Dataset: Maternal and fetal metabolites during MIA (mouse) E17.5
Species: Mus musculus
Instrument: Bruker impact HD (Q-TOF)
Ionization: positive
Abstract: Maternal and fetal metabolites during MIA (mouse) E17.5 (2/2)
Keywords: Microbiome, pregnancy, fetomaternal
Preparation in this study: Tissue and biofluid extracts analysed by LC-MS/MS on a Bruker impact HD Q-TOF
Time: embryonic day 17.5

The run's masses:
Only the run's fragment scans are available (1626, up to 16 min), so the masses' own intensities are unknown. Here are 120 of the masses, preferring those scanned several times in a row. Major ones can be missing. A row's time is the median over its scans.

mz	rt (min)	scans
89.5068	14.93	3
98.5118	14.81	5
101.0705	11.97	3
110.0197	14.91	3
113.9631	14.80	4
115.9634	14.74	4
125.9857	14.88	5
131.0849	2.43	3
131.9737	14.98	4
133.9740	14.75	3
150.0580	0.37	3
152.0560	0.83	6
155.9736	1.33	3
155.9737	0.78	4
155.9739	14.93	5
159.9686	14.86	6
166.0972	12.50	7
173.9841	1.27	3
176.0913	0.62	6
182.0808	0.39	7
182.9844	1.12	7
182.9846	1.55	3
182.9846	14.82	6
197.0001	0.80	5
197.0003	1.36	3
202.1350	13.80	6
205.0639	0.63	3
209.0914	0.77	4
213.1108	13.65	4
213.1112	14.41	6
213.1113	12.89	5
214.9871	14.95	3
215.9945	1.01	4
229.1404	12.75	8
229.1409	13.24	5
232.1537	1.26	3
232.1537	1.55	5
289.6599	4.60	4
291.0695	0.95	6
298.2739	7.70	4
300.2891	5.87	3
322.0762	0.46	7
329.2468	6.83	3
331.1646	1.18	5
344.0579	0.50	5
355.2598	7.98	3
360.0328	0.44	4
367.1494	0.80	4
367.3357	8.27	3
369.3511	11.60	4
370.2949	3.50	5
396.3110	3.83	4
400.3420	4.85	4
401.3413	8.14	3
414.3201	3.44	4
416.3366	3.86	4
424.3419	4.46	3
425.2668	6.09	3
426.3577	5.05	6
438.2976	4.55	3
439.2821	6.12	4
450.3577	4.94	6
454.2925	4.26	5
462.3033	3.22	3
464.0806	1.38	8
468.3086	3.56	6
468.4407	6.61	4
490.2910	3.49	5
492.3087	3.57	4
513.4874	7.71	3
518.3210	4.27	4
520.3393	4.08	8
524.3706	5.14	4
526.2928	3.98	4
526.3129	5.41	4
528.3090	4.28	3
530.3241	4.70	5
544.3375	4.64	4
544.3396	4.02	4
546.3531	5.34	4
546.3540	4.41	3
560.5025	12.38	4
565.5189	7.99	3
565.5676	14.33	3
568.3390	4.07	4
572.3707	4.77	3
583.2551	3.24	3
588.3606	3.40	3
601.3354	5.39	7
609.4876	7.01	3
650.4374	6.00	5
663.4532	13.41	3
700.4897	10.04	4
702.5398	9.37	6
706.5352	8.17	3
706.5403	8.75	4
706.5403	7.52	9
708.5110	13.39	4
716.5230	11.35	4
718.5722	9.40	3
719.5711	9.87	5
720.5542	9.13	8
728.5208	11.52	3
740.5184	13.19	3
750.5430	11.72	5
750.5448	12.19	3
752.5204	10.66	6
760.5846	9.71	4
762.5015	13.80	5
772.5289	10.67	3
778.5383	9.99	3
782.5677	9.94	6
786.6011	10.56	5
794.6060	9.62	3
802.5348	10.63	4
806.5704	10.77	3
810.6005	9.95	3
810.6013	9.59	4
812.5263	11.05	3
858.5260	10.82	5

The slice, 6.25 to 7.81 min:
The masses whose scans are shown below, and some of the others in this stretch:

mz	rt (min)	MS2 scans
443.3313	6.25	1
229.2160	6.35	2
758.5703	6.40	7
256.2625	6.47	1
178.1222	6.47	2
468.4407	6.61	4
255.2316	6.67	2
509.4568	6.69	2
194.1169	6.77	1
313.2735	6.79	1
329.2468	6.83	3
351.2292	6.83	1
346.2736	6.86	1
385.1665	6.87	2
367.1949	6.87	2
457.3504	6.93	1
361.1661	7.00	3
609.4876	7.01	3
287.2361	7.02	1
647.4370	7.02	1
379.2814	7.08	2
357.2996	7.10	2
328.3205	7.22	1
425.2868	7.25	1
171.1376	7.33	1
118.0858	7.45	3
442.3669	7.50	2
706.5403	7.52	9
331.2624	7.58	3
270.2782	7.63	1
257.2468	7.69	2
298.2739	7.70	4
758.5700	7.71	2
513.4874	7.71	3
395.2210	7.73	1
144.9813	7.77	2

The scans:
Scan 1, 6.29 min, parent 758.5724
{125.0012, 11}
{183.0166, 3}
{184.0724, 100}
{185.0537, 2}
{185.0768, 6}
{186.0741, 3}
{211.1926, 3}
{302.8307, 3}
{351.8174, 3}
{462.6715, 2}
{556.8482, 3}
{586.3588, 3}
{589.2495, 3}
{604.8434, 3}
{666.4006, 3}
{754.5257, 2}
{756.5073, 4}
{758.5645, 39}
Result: Tentatively the lipid PC 34:2 (C42H80NO8P, [M+H]+). A better scan would help confirm this. Confidence 0.68.
Peak assignments: m/z 184.0724 C5H15NO4P+; m/z 758.5645 C42H81NO8P+ precursor

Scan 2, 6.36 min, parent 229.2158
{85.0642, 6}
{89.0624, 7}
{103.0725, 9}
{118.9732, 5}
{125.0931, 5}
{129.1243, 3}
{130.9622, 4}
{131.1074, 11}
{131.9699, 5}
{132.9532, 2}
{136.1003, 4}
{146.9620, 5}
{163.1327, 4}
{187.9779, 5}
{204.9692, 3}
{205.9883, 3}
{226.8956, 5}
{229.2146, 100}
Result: Best ion formula, uncertain: C14H29O2+.

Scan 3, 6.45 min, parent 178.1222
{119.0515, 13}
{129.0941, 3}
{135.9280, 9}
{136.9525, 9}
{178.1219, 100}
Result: Best ion formula, uncertain: C11H16NO+.

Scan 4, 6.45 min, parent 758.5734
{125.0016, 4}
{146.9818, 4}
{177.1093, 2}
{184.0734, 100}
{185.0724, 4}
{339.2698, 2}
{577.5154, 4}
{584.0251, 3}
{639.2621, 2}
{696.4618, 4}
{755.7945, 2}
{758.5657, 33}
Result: Tentatively the lipid PC 34:2 (C42H80NO8P, [M+H]+). A better scan would help confirm this. Confidence 0.66.
Peak assignments: m/z 184.0734 C5H15NO4P+; m/z 577.5154 C37H69O4+; m/z 758.5657 C42H81NO8P+ precursor

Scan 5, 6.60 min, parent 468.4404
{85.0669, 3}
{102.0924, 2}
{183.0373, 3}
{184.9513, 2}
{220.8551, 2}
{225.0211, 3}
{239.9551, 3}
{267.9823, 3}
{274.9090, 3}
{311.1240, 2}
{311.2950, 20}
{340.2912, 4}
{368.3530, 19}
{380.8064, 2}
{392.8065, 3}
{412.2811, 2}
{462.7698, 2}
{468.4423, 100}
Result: The ion is C29H58NO3+.

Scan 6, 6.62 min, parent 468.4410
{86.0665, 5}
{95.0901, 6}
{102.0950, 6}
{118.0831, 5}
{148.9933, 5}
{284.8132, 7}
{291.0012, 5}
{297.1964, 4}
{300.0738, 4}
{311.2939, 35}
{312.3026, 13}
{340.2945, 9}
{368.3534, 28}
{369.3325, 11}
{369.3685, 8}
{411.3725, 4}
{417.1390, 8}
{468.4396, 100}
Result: The ion is C29H58NO3+.

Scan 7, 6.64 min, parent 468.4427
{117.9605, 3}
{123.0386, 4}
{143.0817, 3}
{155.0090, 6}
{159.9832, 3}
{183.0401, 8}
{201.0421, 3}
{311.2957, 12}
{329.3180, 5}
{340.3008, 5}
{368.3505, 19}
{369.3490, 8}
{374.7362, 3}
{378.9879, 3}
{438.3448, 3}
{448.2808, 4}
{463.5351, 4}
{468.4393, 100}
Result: The ion is C29H58NO3+. A better scan would help confirm this.

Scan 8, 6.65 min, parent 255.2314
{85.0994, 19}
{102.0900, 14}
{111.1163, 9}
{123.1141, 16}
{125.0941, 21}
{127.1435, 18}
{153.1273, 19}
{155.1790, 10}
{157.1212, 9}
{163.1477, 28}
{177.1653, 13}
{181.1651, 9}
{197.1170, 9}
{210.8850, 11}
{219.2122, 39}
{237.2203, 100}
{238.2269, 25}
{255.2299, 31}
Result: The ion is C16H31O2+.

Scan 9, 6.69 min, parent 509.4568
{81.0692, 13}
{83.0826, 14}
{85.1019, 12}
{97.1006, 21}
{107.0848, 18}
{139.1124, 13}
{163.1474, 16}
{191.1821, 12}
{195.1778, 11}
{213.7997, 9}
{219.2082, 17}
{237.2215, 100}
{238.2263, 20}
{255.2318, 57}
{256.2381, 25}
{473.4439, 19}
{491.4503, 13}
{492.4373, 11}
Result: The ion is C32H61O4+. Confidence 0.96. Class: Fatty Acyls.
Peak assignments: m/z 81.0692 C6H9+; m/z 85.1019 C6H13+; m/z 97.1006 C7H13+; m/z 107.0848 C8H11+; m/z 139.1124 C9H15O+; m/z 163.1474 C12H19+; m/z 237.2215 C16H29O+; m/z 255.2318 C16H31O2+

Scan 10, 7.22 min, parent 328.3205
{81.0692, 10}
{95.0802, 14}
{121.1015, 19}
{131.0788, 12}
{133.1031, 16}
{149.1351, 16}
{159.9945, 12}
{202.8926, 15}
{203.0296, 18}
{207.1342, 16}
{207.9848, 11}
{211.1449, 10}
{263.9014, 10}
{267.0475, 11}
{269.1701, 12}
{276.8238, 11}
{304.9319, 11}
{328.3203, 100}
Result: The ion is C20H42NO2+. Much of the strong signal is not assigned to this ion.

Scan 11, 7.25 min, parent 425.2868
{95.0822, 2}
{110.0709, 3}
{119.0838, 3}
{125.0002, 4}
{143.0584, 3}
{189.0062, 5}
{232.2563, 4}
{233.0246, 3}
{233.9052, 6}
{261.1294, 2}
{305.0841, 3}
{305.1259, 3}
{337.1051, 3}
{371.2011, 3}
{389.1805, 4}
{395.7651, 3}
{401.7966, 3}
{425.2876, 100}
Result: Best ion formula, uncertain: C22H42NaO6+. Another ion of the same compound would help confirm this.

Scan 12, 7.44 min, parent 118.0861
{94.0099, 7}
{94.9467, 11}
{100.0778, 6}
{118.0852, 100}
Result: The ion is C5H12NO2+. A better scan would help confirm this.

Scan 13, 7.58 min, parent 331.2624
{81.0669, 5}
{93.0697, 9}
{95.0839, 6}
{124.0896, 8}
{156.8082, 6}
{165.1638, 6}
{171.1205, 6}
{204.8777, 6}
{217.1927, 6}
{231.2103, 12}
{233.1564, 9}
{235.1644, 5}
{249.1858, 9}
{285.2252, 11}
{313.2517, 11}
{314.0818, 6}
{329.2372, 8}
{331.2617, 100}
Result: The ion is C22H35O2+.

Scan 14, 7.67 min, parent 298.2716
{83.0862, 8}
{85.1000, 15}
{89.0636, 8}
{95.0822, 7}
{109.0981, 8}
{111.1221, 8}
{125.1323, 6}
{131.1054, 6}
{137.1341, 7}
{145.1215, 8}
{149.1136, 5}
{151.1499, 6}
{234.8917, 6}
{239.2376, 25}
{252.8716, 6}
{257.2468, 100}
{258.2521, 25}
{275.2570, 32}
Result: Fragments with one fitting formula: 83.0862 C6H11+. No confident formula. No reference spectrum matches.

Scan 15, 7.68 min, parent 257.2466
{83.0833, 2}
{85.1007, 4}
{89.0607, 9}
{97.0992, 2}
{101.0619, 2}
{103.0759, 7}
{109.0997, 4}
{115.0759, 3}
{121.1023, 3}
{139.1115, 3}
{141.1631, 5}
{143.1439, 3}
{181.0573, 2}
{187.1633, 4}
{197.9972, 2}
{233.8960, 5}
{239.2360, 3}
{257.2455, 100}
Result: The ion is C16H33O2+. Possibly formed in the source.

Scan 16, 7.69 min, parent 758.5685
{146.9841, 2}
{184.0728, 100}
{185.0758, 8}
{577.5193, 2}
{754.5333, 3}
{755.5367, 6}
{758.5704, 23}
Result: Tentatively the lipid PC 34:2 (C42H80NO8P, [M+H]+). Confidence 0.53.
Peak assignments: m/z 184.0728 C5H15NO4P+; m/z 758.5704 C42H81NO8P+ precursor

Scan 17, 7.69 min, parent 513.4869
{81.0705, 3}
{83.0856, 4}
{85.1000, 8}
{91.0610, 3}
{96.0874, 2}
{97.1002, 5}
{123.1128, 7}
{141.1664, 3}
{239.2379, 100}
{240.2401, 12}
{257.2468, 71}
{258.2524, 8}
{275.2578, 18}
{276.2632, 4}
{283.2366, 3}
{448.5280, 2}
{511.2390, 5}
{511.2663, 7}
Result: The ion is C32H65O4+. A better scan would help confirm this.

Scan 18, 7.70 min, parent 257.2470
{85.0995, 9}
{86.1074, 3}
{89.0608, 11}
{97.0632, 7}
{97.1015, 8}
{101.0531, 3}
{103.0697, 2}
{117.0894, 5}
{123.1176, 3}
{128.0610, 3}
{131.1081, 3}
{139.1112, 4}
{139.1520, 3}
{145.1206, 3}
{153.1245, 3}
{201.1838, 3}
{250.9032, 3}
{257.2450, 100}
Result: Mass differences fit C4H8 to 201.1838. Fragments with one fitting formula: 97.1015 C7H13+. No confident formula. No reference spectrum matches.

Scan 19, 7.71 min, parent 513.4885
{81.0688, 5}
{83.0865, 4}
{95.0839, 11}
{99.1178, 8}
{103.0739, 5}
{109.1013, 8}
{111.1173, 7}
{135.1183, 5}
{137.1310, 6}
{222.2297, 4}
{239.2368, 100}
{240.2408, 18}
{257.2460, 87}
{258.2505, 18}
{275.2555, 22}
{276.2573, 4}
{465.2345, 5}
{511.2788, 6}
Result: The ion is C32H65O4+. A better scan would help confirm this. Confidence 0.95.
Peak assignments: m/z 81.0688 C6H9+; m/z 109.1013 C8H13+; m/z 111.1173 C8H15+; m/z 239.2368 C16H31O+; m/z 257.2460 C16H33O2+

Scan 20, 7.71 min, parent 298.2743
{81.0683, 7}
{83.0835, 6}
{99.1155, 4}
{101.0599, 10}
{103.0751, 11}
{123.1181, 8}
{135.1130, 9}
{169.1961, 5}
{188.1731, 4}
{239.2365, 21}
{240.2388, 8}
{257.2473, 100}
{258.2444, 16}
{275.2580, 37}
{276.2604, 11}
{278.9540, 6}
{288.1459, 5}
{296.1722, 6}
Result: Best ion formula, uncertain: C18H36NO2+. Another ion of the same compound would help confirm this. Confidence 0.89.
Peak assignments: m/z 101.0599 C5H9O2+; m/z 103.0751 C5H11O2+; m/z 239.2365 C16H31O+ (loss of C2H5NO); m/z 257.2473 C16H33O2+ (loss of C2H3N)

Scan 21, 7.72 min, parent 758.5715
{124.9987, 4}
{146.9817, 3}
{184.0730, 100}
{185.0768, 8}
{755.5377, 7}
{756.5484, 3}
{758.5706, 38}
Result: Tentatively the lipid PC 34:2 (C42H80NO8P, [M+H]+). Confidence 0.53.
Peak assignments: m/z 184.0730 C5H15NO4P+; m/z 758.5706 C42H81NO8P+ precursor

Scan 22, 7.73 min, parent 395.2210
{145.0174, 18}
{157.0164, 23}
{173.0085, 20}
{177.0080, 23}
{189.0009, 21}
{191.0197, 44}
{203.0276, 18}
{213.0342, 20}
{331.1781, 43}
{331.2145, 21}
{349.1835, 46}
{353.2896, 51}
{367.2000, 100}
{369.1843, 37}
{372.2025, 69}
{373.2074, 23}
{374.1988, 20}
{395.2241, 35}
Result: Fragments with one fitting formula: 173.0085 C6H5O6+. No confident formula. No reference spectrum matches.

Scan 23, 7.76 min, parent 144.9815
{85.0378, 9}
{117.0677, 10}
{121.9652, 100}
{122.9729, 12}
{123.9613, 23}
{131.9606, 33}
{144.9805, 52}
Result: Likely inorganic or metal-containing ion. Confidence 0.80.

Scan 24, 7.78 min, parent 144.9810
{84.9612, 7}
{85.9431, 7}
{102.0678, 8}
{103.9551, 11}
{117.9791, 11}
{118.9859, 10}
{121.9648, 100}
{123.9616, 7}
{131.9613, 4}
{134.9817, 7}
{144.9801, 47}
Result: Likely inorganic or metal-containing ion. Confidence 0.80.

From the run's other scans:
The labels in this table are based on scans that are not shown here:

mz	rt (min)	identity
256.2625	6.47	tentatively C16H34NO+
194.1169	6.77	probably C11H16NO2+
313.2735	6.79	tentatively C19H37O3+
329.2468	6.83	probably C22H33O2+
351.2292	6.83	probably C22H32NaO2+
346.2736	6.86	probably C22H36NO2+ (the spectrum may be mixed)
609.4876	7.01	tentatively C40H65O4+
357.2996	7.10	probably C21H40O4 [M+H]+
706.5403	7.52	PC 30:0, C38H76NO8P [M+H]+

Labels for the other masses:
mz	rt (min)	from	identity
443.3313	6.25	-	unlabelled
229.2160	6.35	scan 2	tentatively C14H29O2+
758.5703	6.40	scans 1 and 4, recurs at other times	tentatively PC 34:2, C42H80NO8P [M+H]+ (perhaps background, or a peak's tail)
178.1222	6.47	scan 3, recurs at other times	tentatively C11H16NO+ (perhaps background, or a peak's tail)
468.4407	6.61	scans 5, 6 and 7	probably C29H58NO3+
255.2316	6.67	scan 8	probably C16H31O2+
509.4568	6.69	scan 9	C32H61O4+
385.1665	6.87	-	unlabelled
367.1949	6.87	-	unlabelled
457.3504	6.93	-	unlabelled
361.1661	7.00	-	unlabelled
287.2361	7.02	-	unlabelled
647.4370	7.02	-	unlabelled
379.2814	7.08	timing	probably [M+Na]+ of the molecule that gives 357.2996 (C21H40O4)
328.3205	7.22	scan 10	probably C20H42NO2+ (the spectrum may be mixed)
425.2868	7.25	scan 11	tentatively C22H42NaO6+
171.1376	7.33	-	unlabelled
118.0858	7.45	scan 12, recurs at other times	probably C5H12NO2+ (perhaps background, or a peak's tail)
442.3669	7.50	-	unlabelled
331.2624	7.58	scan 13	probably C22H35O2+
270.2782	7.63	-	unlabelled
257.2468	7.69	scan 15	probably C16H33O2+
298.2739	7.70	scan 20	tentatively C18H36NO2+
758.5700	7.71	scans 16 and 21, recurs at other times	tentatively PC 34:2, C42H80NO8P [M+H]+ (perhaps background, or a peak's tail)
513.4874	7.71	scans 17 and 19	probably C32H65O4+
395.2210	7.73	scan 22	unlabelled
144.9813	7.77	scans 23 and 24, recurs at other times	probably an inorganic or metal-containing ion (perhaps background, or a peak's tail)

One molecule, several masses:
- At 7.10 min, 2 masses probably come from one molecule, C21H40O4: 357.2996 [M+H]+ and 379.2814 [M+Na]+.